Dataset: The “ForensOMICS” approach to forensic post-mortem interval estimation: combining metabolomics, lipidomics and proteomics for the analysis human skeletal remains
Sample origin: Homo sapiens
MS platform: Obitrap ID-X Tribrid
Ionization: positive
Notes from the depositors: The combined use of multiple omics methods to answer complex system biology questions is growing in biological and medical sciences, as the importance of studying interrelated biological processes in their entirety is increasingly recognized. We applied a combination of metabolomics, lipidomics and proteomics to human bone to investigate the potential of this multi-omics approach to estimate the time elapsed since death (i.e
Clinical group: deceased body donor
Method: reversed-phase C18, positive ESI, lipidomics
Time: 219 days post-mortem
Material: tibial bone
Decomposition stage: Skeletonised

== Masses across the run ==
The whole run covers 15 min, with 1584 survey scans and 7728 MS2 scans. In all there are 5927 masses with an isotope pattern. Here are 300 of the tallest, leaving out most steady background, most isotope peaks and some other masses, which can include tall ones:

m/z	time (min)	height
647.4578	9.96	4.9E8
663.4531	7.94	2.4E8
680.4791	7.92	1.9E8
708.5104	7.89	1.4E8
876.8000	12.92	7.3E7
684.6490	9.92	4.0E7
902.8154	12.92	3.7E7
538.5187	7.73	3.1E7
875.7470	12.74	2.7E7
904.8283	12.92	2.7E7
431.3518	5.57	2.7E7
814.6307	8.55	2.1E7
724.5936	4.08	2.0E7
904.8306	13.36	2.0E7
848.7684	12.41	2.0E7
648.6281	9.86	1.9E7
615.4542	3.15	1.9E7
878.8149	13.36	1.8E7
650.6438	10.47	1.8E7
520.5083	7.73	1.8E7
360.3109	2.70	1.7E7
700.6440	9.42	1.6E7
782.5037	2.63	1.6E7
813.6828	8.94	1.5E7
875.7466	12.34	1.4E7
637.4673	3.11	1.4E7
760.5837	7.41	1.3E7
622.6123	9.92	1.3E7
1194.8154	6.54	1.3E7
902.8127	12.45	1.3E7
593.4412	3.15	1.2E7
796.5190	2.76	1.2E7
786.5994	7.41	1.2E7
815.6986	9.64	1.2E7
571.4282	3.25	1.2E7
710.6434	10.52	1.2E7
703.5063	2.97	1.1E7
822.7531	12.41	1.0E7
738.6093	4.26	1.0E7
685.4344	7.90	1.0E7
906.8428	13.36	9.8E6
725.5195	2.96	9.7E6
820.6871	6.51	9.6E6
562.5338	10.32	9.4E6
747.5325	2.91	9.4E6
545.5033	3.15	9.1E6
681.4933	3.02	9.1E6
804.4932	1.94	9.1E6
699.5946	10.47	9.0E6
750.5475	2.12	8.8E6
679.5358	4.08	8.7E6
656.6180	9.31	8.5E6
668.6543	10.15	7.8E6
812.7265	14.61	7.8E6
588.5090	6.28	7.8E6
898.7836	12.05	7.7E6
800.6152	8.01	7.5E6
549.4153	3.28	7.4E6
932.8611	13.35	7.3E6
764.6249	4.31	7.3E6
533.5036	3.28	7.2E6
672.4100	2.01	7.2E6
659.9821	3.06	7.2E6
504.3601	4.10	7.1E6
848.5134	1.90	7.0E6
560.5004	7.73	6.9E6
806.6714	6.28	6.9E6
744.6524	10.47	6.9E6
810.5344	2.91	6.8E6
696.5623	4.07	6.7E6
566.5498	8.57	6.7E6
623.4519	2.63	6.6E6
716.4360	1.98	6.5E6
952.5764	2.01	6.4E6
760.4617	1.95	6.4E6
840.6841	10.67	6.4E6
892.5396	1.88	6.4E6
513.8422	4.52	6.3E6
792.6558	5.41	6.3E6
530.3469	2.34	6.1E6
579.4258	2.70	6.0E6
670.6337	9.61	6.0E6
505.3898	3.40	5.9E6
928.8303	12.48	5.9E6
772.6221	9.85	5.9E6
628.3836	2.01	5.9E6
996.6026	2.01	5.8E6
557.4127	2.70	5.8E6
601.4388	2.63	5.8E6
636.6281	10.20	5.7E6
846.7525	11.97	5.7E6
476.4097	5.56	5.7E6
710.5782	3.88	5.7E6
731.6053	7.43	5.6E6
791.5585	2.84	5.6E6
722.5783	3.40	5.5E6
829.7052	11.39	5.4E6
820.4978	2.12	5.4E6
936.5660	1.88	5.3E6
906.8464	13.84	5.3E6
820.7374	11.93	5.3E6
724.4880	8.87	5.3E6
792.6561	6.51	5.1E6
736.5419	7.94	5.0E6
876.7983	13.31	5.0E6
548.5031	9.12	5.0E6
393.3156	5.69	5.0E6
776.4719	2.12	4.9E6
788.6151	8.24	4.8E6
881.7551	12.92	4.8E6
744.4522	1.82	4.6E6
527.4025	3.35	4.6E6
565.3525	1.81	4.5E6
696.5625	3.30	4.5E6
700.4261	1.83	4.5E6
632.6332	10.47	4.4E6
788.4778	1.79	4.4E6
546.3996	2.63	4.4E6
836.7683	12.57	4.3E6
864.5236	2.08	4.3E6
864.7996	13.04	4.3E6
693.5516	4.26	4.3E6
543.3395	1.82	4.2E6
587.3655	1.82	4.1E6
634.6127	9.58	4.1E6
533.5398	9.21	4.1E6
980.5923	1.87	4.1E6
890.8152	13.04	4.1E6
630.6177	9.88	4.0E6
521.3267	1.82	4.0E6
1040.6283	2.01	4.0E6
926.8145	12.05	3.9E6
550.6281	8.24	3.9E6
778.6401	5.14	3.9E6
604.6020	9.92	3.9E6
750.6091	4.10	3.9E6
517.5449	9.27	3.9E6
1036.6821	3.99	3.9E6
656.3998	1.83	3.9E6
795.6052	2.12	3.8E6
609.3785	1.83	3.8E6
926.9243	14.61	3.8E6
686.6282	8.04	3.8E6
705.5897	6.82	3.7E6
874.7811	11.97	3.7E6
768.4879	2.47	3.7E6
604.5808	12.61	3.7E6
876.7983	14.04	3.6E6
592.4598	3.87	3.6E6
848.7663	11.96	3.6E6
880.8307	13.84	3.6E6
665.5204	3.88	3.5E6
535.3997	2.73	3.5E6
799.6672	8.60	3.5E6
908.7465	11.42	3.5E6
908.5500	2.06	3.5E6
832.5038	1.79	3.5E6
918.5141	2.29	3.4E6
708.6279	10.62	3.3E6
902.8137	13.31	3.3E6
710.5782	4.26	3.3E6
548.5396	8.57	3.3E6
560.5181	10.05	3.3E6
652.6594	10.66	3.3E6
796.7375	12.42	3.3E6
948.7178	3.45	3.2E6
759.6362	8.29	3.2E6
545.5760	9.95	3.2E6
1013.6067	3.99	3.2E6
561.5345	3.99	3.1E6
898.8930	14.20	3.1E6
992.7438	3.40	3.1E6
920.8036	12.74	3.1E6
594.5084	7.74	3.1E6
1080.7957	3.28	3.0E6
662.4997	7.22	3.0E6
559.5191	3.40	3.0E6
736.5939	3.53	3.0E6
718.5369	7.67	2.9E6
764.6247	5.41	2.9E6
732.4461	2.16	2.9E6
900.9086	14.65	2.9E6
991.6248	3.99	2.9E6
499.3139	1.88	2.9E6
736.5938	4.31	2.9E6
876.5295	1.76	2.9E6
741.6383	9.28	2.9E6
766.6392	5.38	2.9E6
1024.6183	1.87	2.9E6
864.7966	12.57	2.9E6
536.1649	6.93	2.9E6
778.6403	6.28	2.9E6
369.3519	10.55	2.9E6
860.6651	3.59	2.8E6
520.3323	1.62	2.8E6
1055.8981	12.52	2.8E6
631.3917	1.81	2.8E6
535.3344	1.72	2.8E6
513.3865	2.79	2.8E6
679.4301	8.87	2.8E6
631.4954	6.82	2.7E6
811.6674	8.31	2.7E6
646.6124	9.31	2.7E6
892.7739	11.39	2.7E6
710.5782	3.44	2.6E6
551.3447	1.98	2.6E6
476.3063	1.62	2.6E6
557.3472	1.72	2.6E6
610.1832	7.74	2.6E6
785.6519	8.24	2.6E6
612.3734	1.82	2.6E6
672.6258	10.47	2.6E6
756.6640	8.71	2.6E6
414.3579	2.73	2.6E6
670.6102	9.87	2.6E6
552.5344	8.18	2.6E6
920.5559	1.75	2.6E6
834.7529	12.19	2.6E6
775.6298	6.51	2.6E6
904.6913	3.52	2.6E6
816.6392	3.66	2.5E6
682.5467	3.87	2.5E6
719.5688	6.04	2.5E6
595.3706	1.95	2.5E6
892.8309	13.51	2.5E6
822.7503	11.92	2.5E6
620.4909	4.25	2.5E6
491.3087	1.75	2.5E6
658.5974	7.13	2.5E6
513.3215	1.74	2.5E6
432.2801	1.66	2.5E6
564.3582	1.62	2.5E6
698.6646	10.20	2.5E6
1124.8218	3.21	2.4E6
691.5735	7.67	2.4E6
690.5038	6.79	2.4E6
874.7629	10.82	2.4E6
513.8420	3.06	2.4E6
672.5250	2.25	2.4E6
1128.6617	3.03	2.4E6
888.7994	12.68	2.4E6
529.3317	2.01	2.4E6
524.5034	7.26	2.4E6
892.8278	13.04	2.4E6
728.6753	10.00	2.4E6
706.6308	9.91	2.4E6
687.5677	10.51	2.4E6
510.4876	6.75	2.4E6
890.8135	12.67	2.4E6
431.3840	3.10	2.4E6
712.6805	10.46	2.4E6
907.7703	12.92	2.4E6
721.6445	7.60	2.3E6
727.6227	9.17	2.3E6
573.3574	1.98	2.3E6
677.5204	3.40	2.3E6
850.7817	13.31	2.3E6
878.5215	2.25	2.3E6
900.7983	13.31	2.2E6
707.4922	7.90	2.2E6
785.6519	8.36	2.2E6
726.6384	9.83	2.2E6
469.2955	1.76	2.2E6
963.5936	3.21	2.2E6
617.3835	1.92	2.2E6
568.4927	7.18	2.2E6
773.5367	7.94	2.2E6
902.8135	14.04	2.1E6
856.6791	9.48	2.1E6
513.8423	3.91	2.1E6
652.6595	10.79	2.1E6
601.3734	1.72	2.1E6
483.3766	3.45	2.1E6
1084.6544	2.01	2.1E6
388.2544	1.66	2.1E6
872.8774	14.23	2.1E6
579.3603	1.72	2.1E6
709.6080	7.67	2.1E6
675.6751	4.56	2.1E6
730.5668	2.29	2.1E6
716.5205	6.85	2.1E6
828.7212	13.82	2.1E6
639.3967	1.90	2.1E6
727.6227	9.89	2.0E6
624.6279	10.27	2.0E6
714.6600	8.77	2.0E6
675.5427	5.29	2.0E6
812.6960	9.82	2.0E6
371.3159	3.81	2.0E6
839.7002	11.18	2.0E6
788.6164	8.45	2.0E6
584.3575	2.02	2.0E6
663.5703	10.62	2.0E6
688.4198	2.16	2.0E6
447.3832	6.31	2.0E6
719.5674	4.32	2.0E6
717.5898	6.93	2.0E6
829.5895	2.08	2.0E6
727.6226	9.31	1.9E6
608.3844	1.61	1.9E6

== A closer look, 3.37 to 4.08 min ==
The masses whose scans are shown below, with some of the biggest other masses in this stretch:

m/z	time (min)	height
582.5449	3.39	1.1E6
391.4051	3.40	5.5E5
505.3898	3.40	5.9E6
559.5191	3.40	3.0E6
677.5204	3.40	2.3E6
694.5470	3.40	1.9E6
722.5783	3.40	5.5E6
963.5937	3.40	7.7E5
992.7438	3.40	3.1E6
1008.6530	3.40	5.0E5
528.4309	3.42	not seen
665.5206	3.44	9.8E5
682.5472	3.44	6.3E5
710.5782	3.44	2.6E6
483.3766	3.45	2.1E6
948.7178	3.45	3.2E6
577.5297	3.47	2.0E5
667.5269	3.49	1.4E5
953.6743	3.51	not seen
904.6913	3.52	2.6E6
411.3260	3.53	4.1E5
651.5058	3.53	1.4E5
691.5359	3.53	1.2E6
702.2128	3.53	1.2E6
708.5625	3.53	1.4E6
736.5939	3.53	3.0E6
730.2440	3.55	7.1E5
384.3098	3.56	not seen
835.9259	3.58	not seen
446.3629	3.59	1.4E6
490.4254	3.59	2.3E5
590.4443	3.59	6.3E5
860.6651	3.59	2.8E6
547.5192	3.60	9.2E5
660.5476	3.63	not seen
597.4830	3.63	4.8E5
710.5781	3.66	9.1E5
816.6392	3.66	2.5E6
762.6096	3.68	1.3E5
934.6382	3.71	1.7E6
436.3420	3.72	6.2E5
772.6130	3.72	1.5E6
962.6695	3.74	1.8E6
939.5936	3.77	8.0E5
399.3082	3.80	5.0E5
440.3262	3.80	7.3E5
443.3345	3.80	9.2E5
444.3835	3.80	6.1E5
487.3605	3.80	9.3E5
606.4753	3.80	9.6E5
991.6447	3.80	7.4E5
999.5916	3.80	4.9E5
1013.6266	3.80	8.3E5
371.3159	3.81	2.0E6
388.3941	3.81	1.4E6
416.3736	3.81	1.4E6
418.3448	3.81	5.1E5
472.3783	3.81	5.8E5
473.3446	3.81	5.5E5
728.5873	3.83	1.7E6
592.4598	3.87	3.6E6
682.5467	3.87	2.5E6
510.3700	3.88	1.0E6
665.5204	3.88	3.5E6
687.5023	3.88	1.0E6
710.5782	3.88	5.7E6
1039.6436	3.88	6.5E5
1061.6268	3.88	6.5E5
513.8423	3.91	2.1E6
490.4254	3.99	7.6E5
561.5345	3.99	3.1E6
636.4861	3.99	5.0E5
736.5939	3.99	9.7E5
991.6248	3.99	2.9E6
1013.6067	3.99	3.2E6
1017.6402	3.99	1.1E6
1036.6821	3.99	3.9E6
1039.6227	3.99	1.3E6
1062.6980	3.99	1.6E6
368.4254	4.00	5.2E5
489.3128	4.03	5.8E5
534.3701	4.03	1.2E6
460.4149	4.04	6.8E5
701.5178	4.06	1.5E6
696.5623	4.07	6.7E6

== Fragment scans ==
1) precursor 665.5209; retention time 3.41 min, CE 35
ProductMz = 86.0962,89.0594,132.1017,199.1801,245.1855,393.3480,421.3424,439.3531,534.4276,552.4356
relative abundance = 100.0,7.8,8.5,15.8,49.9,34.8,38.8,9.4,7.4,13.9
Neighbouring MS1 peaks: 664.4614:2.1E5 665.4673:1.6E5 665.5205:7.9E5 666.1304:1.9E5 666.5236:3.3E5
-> Likely formula C37H68N4O6 ([M+H]+, ion C37H69N4O6+). Confidence 0.94.
Peaks: 552.4356 C31H58N3O5+; 439.3531 C25H47N2O4+; 421.3424 C25H45N2O3+; 393.3480 C24H45N2O2+; 245.1855 C12H25N2O3+; 199.1801 C11H23N2O+; 132.1017 C6H14NO2+; 86.0962 C5H12N+

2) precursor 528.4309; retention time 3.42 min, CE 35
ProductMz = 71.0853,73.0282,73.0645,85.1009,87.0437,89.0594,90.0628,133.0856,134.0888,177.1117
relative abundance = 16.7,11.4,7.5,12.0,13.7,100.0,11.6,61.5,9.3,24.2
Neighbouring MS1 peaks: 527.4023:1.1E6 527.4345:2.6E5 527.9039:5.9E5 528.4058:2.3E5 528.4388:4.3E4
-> Small ions: 89.0594 C4H9O2+, 87.0437 C4H7O2+, 85.1009 C6H13+, 73.0645 C4H9O+, 73.0282 C3H5O2+, 71.0853 C5H11+.

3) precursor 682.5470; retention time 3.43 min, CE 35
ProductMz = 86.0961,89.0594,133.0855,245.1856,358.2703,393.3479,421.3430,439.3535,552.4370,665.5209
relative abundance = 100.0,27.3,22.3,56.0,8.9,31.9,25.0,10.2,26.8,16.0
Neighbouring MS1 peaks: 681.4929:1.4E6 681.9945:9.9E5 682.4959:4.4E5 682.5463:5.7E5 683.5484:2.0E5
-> Appears at about the same time as scan 1, and together they fit one molecule, C37H68N4O6, as [M+H]+ there and [M+NH4]+ here. The ion is then C37H72N5O6+.
Peaks: 665.5209 C37H69N4O6+; 439.3535 C25H47N2O4+; 393.3479 C24H45N2O2+; 245.1856 C12H25N2O3+; 86.0961 C5H12N+

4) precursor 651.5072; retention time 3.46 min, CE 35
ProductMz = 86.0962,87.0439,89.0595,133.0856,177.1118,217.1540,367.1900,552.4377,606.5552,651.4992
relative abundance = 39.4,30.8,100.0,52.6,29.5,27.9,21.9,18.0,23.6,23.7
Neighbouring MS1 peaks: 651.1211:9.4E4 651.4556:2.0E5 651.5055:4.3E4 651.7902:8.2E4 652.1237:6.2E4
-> Small ions: 89.0595 C4H9O2+, 87.0439 C4H7O2+, 86.0962 C5H12N+. The spectrum may be mixed.

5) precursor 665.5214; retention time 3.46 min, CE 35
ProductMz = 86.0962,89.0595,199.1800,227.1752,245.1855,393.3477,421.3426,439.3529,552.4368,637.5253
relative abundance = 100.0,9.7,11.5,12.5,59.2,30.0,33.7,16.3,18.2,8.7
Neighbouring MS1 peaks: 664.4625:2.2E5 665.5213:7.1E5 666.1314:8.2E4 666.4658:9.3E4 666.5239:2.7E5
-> Likely formula C37H68N4O6 ([M+H]+, ion C37H69N4O6+). Confidence 0.93.
Peaks: 637.5253 C36H69N4O5+; 439.3529 C25H47N2O4+; 421.3426 C25H45N2O3+; 393.3477 C24H45N2O2+; 245.1855 C12H25N2O3+; 227.1752 C12H23N2O2+; 199.1800 C11H23N2O+; 86.0962 C5H12N+

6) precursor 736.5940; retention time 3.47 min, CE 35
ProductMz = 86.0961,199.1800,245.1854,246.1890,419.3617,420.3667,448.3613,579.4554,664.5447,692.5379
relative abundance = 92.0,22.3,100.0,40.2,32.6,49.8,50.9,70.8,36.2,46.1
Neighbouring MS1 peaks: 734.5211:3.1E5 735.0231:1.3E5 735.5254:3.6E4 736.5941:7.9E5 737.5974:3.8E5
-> Small ions: 86.0961 C5H12N+.

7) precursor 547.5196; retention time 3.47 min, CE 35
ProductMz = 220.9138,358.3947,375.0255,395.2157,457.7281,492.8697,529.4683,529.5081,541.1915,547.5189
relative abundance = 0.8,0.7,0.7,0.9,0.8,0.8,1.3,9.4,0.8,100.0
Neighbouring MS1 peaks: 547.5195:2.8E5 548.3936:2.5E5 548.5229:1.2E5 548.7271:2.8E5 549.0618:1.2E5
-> Best ion formula, uncertain: C35H67N2O2+. This scan alone may not settle the call. Confidence 0.74.
Peaks: 547.5189 precursor; 529.5081 C35H65N2O+

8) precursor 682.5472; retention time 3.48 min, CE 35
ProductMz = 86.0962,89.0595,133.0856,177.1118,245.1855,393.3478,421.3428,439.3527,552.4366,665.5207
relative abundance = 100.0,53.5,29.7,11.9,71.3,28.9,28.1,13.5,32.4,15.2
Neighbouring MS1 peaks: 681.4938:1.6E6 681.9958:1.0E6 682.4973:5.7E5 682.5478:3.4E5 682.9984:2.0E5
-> Comes out with scan 1, and together they fit one molecule, C37H68N4O6, as [M+H]+ there and [M+NH4]+ here. So this ion is probably C37H72N5O6+.
Peaks: 665.5207 C37H69N4O6+; 552.4366 C31H58N3O5+; 439.3527 C25H47N2O4+; 421.3428 C25H45N2O3+; 393.3478 C24H45N2O2+; 245.1855 C12H25N2O3+; 86.0962 C5H12N+

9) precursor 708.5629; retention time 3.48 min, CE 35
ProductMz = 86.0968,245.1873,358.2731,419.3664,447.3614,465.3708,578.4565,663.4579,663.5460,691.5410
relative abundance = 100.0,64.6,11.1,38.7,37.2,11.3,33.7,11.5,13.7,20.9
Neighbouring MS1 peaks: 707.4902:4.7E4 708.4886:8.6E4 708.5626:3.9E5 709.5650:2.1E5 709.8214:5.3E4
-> Best ion formula, uncertain: C39H74N5O6+. Another ion of the same compound would help confirm this. Confidence 0.75.
Peaks: 358.2731 C23H36NO2+; 245.1873 C15H23N3+•; 86.0968 C5H12N+

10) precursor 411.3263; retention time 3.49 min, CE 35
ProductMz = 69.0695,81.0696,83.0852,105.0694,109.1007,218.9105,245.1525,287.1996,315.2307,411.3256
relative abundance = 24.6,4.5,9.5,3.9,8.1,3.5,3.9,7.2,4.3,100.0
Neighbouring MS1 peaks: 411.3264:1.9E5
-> Ranked ion formulas (unconfirmed): C28H43O2+ 0.48. Small ions: 109.1007 C8H13+, 105.0694 C8H9+, 83.0852 C6H11+, 81.0696 C6H9+, 69.0695 C5H9+.

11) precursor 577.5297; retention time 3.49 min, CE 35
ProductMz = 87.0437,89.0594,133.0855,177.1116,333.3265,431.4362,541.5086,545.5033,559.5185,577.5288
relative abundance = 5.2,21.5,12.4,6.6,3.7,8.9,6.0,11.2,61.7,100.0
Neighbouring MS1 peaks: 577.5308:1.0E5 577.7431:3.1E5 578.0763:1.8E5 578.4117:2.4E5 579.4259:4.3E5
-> Best ion formula, uncertain: C36H69N2O3+. Another ion of the same compound would help confirm this. Confidence 0.76. The spectrum may be mixed.
Peaks: 577.5288 precursor; 559.5185 C36H67N2O2+; 545.5033 C35H65N2O2+; 541.5086 C36H65N2O+; 431.4362 C29H55N2+; 333.3265 C22H41N2+; 87.0437 C4H7O2+

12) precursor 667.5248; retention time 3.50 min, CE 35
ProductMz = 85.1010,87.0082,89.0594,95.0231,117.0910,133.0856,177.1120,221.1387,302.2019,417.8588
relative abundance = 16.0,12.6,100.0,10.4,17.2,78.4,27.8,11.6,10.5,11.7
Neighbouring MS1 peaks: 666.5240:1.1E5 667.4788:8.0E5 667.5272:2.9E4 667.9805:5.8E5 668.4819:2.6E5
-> Small ions: 117.0910 C6H13O2+, 95.0231 C4H3N2O+, 89.0594 C4H9O2+, 85.1010 C6H13+. The spectrum may be mixed.

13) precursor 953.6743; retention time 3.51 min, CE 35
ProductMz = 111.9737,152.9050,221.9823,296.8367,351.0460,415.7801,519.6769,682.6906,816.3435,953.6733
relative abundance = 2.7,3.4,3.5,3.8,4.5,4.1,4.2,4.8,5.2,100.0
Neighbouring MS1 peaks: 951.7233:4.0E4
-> Best ion formula, uncertain: C48H98NaO16+. Another ion of the same compound would help confirm this.

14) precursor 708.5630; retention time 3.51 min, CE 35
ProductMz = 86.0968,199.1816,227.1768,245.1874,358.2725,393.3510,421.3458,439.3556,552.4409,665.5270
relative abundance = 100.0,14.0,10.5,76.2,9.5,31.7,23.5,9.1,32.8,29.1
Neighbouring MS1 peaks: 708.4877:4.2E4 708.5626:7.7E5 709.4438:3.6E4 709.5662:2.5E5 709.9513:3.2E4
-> Best ion formula, uncertain: C39H74N5O6+. Another ion of the same compound would help confirm this. Confidence 0.75.
Peaks: 552.4409 C36H58NO3+; 358.2725 C23H36NO2+; 245.1874 C15H23N3+•; 86.0968 C5H12N+

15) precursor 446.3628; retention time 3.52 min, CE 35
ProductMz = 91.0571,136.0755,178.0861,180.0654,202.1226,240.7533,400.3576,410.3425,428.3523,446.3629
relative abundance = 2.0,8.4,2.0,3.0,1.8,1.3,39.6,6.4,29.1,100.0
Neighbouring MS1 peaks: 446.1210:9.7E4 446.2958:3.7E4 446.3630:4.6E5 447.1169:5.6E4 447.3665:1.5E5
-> Level 4: C28H47NO3 | [M+H]+.
Peaks: 446.3629 precursor; 428.3523 C28H46NO2+; 400.3576 C27H46NO+; 202.1226 C13H16NO+; 180.0654 C9H10NO3+; 178.0861 C10H12NO2+; 136.0755 C8H10NO+

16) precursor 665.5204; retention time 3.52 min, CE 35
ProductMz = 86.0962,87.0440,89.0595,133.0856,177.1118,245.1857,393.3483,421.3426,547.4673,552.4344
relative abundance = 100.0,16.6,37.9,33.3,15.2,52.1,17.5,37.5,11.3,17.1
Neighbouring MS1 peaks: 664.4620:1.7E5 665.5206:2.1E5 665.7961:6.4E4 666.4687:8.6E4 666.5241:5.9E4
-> The ion is C37H69N4O6+. Confidence 0.91.
Peaks: 552.4344 C31H58N3O5+; 547.4673 C30H63N2O6+; 421.3426 C25H45N2O3+; 245.1857 C12H25N2O3+; 87.0440 C4H7O2+; 86.0962 C5H12N+

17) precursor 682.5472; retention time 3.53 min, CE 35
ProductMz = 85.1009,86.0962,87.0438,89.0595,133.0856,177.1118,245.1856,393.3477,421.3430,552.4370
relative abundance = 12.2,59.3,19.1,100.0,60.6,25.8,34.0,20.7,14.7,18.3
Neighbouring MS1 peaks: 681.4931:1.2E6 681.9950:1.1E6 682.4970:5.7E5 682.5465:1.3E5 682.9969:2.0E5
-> Comes out with scan 1, and the two masses fit one molecule, C37H68N4O6, as [M+H]+ there and [M+NH4]+ here. The ion is then C37H72N5O6+.
Peaks: 393.3477 C24H45N2O2+; 245.1856 C12H25N2O3+; 87.0438 C4H7O2+; 86.0962 C5H12N+; 85.1009 C6H13+

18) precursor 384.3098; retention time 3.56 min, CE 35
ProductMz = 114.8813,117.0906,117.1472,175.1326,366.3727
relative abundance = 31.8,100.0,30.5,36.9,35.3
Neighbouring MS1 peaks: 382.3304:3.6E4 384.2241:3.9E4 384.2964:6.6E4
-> The ion is C22H42NO4+. Confidence 0.94.
Peaks: 175.1326 C9H19O3+; 117.0906 C6H13O2+

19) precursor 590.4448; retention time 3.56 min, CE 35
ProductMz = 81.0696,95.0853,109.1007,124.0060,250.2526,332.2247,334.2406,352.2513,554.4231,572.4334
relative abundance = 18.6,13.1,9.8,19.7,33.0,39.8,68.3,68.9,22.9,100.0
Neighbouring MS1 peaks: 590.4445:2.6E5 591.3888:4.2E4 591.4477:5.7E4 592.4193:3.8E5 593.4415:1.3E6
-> Likely formula C32H63NO6S ([M+H]+, ion C32H64NO6S+). Confidence 0.95. Class: Fatty Acyls.
Ranked candidates for C32H63NO6S [M+H]+: CC(C)CCCCCCCCCCCC(O)C(CS(=O)(=O)O)NC(=O)C(=O)CCCCCCCCCCC(C)C (0.19); CCCCCC=CCCCCCCC(O)C(=O)NC(CS(=O)(=O)O)C(O)CCCCCCCCCCCCCC (0.09); none of these (0.72)
Peaks: 572.4334 C32H62NO5S+; 554.4231 C32H60NO4S+; 352.2513 C17H38NO4S+; 334.2406 C17H36NO3S+; 332.2247 C17H34NO3S+; 250.2526 C17H32N+; 124.0060 C2H6NO3S+; 109.1007 C8H13+; 95.0853 C7H11+; 81.0696 C6H9+

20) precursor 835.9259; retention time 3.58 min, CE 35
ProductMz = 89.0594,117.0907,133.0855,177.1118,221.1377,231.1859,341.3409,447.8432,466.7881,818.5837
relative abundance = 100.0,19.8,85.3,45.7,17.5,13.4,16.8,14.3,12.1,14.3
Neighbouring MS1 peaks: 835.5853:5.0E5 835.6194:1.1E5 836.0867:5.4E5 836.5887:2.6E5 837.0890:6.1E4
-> Small ions: 117.0907 C6H13O2+, 89.0594 C4H9O2+.

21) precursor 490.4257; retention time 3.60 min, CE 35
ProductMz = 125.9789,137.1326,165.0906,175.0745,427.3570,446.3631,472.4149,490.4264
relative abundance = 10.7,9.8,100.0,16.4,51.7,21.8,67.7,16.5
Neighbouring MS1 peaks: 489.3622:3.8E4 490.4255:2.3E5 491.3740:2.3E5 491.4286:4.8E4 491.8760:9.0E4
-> Formula only (level 4): C31H55NO3, [M+H]+.
Peaks: 490.4264 precursor; 472.4149 C31H54NO2+; 446.3631 C28H48NO3+; 427.3570 C29H47O2+; 175.0745 C11H11O2+; 165.0906 C10H13O2+; 137.1326 C10H17+

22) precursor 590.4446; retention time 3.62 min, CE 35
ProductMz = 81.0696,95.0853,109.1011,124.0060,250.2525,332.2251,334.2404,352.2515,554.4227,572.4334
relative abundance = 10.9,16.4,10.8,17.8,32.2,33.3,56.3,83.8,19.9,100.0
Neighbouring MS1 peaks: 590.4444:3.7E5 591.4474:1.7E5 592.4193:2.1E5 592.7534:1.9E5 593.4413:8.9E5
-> Likely formula C32H63NO6S ([M+H]+, ion C32H64NO6S+). Confidence 0.96. Class: Fatty Acyls.
Ranked candidates for C32H63NO6S [M+H]+: CC(C)CCCCCCCCCCCC(O)C(CS(=O)(=O)O)NC(=O)C(=O)CCCCCCCCCCC(C)C (0.19); CCCCCC=CCCCCCCC(O)C(=O)NC(CS(=O)(=O)O)C(O)CCCCCCCCCCCCCC (0.09); none of these (0.72)
Peaks: 572.4334 C32H62NO5S+; 554.4227 C32H60NO4S+; 352.2515 C17H38NO4S+; 334.2404 C17H36NO3S+; 332.2251 C17H34NO3S+; 250.2525 C17H32N+; 124.0060 C2H6NO3S+; 109.1011 C8H13+; 95.0853 C7H11+; 81.0696 C6H9+

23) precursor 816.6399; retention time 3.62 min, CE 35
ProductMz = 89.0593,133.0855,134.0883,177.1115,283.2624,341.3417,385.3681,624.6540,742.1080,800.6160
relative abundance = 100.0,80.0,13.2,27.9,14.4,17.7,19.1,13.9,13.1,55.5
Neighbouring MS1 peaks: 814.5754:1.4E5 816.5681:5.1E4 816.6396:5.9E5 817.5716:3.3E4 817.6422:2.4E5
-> Likely formula C42H86O13 ([M+NH4]+, ion C42H90NO13+). Confidence 0.95. Class: Organooxygen compounds.
Ranked candidates for C42H86O13 [M+NH4]+: CCCCCCCCCCCCCCCCCCOCCOCCOCCOCCOCCOCCOCCOCCOCCOCCOCCOCCO (0.50); CCCCCCCCC(CCCCCCCC)COCCOCCOCCOCCOCCOCCOCCOCCOCCOCCOCCOCCO (0.03); none of these (0.47)
Peaks: 385.3681 C27H47N+•; 341.3417 C22H45O2+; 283.2624 C18H35O2+; 177.1115 C8H17O4+; 89.0593 C4H9O2+

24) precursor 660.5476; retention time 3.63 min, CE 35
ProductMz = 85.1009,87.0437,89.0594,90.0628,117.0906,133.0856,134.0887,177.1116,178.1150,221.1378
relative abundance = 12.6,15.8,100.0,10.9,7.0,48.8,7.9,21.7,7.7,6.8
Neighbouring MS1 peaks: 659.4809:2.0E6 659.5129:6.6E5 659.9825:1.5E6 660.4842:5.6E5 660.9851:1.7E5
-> Small ions: 117.0906 C6H13O2+, 89.0594 C4H9O2+, 87.0437 C4H7O2+, 85.1009 C6H13+.

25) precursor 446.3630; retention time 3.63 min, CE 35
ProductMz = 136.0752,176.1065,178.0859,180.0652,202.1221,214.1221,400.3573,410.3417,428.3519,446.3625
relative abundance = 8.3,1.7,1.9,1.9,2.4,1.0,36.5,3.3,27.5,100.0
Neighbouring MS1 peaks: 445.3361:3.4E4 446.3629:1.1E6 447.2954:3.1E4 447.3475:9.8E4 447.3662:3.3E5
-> Precursor ion composition C28H48NO3+; no structure assigned.
Peaks: 446.3625 precursor; 428.3519 C28H46NO2+; 410.3417 C28H44NO+; 400.3573 C27H46NO+; 202.1221 C13H16NO+; 180.0652 C9H10NO3+; 178.0859 C10H12NO2+; 176.1065 C11H14NO+; 136.0752 C8H10NO+

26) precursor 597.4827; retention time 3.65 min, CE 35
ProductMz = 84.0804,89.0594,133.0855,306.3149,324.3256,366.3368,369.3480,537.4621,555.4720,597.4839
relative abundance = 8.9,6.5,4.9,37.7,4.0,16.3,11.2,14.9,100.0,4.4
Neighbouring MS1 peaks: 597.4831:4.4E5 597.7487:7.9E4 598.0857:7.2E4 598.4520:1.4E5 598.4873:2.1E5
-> Ion C34H65N2O6+; neutral C34H64N2O6, RDBE 4; structure open.
Peaks: 597.4839 precursor; 555.4720 C32H63N2O5+; 537.4621 C32H61N2O4+; 366.3368 C23H44NO2+; 324.3256 C21H42NO+; 306.3149 C21H40N+; 84.0804 C5H10N+

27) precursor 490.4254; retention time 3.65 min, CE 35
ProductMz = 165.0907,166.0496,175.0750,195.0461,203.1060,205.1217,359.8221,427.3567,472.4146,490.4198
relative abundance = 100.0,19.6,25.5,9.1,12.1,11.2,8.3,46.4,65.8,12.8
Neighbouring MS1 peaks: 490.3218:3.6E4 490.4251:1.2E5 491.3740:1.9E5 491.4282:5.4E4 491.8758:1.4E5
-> Formula C31H55NO3 ([M+H]+), rings plus double bonds: 5. No structure assigned.
Peaks: 490.4198 precursor; 472.4146 C31H54NO2+; 427.3567 C29H47O2+; 205.1217 C13H17O2+; 203.1060 C13H15O2+; 175.0750 C11H11O2+; 166.0496 C8H8NO3+; 165.0907 C10H13O2+

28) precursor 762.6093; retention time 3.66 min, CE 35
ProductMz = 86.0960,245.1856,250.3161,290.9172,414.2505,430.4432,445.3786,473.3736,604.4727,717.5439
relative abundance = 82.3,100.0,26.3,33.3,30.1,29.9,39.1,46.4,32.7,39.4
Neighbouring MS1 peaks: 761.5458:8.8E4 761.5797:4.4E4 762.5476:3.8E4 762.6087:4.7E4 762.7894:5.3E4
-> Small ions: 86.0960 C5H12N+. The spectrum may be mixed.

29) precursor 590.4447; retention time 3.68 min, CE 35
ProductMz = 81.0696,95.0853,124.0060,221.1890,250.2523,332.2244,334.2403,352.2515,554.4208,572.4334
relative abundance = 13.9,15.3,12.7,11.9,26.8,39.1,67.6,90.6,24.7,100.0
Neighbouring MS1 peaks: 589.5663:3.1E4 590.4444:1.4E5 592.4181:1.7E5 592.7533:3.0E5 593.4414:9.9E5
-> Likely formula C32H63NO6S ([M+H]+, ion C32H64NO6S+). Confidence 0.93. Class: Fatty Acyls.
Ranked candidates for C32H63NO6S [M+H]+: CC(C)CCCCCCCCCCCC(O)C(CS(=O)(=O)O)NC(=O)C(=O)CCCCCCCCCCC(C)C (0.19); CCCCCC=CCCCCCCC(O)C(=O)NC(CS(=O)(=O)O)C(O)CCCCCCCCCCCCCC (0.09); none of these (0.72)
Peaks: 572.4334 C32H62NO5S+; 554.4208 C32H60NO4S+; 352.2515 C17H38NO4S+; 334.2403 C17H36NO3S+; 332.2244 C17H34NO3S+; 250.2523 C17H32N+; 221.1890 C15H25O+; 124.0060 C2H6NO3S+; 95.0853 C7H11+; 81.0696 C6H9+

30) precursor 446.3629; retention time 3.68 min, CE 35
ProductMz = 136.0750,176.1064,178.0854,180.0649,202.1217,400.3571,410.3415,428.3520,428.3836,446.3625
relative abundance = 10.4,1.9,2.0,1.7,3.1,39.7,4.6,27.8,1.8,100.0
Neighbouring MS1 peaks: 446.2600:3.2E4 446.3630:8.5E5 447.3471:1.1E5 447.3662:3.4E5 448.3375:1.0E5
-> Level 4: C28H48NO3+.
Peaks: 446.3625 precursor; 428.3520 C28H46NO2+; 410.3415 C28H44NO+; 400.3571 C27H46NO+; 202.1217 C13H16NO+; 180.0649 C9H10NO3+; 178.0854 C10H12NO2+; 176.1064 C11H14NO+; 136.0750 C8H10NO+

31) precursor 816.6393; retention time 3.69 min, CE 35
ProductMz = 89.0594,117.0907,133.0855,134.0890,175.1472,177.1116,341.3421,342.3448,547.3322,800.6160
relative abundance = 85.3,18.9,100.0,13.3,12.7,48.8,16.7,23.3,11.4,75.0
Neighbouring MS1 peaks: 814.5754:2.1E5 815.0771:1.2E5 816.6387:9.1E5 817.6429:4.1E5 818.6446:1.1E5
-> Likely formula C42H86O13 ([M+NH4]+, ion C42H90NO13+). Confidence 0.96. Class: Organooxygen compounds.
Ranked candidates for C42H86O13 [M+NH4]+: CCCCCCCCCCCCCCCCCCOCCOCCOCCOCCOCCOCCOCCOCCOCCOCCOCCOCCO (0.50); CCCCCCCCC(CCCCCCCC)COCCOCCOCCOCCOCCOCCOCCOCCOCCOCCOCCOCCO (0.03); none of these (0.47)
Peaks: 547.3322 C24H51O13+; 177.1116 C8H17O4+; 175.1472 C13H19+; 117.0907 C6H13O2+; 89.0594 C4H9O2+

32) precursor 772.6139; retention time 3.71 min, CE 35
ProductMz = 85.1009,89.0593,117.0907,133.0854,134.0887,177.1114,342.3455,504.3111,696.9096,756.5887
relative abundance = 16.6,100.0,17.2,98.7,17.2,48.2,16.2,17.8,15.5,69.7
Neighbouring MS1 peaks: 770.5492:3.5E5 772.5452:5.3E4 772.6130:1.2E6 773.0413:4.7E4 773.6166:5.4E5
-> Likely formula C40H82O12 ([M+NH4]+, ion C40H86NO12+). Confidence 0.92. Class: Organooxygen compounds.
Ranked candidates for C40H82O12 [M+NH4]+: CCCCCCCCCCCCCCCCCCOCCOCCOCCOCCOCCOCCOCCOCCOCCOCCOCCO (0.49); none of these (0.51)
Peaks: 177.1114 C8H17O4+; 117.0907 C6H13O2+; 89.0593 C4H9O2+; 85.1009 C6H13+

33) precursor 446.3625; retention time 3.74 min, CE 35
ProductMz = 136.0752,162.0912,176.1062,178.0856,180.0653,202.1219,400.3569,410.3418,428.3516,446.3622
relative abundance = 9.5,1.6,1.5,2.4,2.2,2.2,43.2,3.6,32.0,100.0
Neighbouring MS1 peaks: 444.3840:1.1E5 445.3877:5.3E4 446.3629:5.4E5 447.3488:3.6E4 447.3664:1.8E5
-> Level 4: C28H48NO3+.
Peaks: 446.3622 precursor; 428.3516 C28H46NO2+; 410.3418 C28H44NO+; 400.3569 C27H46NO+; 202.1219 C13H16NO+; 180.0653 C9H10NO3+; 178.0856 C10H12NO2+; 136.0752 C8H10NO+

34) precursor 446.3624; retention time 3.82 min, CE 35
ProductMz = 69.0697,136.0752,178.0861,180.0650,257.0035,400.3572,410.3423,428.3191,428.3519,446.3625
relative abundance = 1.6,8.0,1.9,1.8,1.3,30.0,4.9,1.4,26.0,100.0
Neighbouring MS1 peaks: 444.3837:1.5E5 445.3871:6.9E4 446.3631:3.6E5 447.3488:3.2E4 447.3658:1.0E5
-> C28H48NO3+ fits the precursor's mass; [M+H]+ of C28H47NO3. Structure not assigned.
Peaks: 446.3625 precursor; 428.3519 C28H46NO2+; 400.3572 C27H46NO+; 180.0650 C9H10NO3+; 178.0861 C10H12NO2+; 136.0752 C8H10NO+; 69.0697 C5H9+

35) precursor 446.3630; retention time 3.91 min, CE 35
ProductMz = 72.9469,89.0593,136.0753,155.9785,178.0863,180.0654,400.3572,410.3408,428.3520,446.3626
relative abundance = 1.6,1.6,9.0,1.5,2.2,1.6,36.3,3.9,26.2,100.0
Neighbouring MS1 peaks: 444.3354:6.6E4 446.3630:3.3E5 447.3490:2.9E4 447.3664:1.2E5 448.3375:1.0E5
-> Best ion formula, uncertain: C28H48NO3+. This scan alone may not settle the call. Confidence 0.90.
Peaks: 446.3626 precursor; 428.3520 C28H46NO2+; 410.3408 C28H44NO+; 400.3572 C27H46NO+; 180.0654 C9H10NO3+; 178.0863 C10H12NO2+; 136.0753 C8H10NO+

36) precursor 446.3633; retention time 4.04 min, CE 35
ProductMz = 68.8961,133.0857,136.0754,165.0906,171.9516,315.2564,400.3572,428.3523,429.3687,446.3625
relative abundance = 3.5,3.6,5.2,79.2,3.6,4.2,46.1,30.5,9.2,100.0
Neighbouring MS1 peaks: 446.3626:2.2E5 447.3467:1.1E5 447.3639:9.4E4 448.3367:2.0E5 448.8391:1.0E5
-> The ion is C28H48NO3+. Confidence 0.92.
Peaks: 446.3625 precursor; 428.3523 C28H46NO2+; 400.3572 C27H46NO+; 165.0906 C10H13O2+; 136.0754 C8H10NO+

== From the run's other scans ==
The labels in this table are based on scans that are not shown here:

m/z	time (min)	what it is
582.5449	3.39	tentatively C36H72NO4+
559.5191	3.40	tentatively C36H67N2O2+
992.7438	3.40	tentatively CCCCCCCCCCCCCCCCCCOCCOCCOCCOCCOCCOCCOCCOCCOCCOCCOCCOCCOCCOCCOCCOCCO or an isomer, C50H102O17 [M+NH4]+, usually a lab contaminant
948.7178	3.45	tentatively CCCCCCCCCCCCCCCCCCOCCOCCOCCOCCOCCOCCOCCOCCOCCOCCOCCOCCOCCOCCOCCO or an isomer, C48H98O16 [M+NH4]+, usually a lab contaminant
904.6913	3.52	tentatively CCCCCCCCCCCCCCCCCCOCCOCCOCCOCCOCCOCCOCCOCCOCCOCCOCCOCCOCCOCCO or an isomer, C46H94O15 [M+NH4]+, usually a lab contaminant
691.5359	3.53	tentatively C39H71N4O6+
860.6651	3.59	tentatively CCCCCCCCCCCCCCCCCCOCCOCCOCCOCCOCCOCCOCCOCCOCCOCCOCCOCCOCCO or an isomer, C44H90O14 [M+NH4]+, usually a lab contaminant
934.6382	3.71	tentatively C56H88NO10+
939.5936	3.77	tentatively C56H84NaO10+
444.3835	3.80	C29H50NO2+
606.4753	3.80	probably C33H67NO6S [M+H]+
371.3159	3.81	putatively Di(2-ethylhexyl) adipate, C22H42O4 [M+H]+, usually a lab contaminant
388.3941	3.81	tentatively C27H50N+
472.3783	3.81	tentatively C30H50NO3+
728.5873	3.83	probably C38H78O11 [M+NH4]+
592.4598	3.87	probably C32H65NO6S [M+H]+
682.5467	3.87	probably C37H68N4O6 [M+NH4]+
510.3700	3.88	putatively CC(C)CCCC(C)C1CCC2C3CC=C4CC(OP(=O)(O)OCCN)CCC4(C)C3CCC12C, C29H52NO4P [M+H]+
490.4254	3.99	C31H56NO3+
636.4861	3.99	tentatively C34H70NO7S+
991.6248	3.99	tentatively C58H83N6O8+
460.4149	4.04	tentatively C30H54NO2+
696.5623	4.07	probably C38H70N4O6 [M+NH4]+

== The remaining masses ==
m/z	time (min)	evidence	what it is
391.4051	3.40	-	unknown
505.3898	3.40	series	probably a PEG-type polymer or detergent, one of a series with steps of C2H4O
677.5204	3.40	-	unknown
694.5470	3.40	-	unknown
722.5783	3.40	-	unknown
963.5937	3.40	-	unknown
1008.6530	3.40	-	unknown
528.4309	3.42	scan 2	unknown
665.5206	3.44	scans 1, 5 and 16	probably C37H68N4O6 [M+H]+
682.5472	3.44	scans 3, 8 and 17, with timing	probably [M+NH4]+ of the molecule that gives 665.5206 (C37H68N4O6)
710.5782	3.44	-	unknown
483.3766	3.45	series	probably a PEG-type polymer or detergent, one of a series with steps of C2H4O
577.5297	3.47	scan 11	tentatively C36H69N2O3+ (the spectrum may be mixed)
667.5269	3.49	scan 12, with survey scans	probably an isotope peak of 665.5206
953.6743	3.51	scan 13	tentatively C48H98NaO16+ (not in the survey scan, so doubtful)
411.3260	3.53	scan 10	unknown
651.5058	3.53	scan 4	unknown
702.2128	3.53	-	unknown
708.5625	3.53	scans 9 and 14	tentatively C39H74N5O6+
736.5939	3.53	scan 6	unknown
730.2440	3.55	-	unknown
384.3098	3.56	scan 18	C22H42NO4+ (not in the survey scan, so doubtful)
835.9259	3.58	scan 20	unknown
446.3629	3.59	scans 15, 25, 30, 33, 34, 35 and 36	probably C28H47NO3 [M+H]+
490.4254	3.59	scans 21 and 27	probably C31H55NO3 [M+H]+
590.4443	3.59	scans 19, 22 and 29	probably C32H63NO6S [M+H]+
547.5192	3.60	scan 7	tentatively C35H67N2O2+
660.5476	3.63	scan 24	unknown
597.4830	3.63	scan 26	C34H65N2O6+
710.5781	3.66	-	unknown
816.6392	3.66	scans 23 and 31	probably C42H86O13 [M+NH4]+
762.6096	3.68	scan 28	unknown
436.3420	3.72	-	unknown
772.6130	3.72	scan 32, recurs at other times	probably C40H82O12 [M+NH4]+ (perhaps background, or a peak's tail)
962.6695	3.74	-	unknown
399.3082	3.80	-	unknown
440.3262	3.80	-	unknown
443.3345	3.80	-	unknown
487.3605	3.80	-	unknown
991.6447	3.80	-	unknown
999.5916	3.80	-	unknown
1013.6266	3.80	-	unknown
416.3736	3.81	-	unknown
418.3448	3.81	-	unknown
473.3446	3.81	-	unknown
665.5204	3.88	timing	probably [M+H]+ of the molecule that gives 682.5467 (C37H68N4O6)
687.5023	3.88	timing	probably [M+Na]+ of the molecule that gives 682.5467 (C37H68N4O6)
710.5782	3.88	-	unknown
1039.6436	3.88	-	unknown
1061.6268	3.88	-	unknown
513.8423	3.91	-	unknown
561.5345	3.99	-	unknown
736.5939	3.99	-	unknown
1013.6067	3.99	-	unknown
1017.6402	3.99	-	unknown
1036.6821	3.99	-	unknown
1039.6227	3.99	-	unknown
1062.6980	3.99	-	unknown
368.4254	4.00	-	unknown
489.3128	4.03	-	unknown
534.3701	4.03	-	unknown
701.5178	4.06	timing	probably [M+Na]+ of the molecule that gives 696.5623 (C38H70N4O6)

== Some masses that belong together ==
- At 3.44 min, 2 masses probably come from one molecule, C37H68N4O6: 665.5206 [M+H]+ and 682.5472 [M+NH4]+.
- At 3.87 min, 3 masses probably come from one molecule, C37H68N4O6: 682.5467 [M+NH4]+, 665.5204 [M+H]+ and 687.5023 [M+Na]+.
- At 4.07 min, 2 masses probably come from one molecule, C38H70N4O6: 696.5623 [M+NH4]+ and 701.5178 [M+Na]+.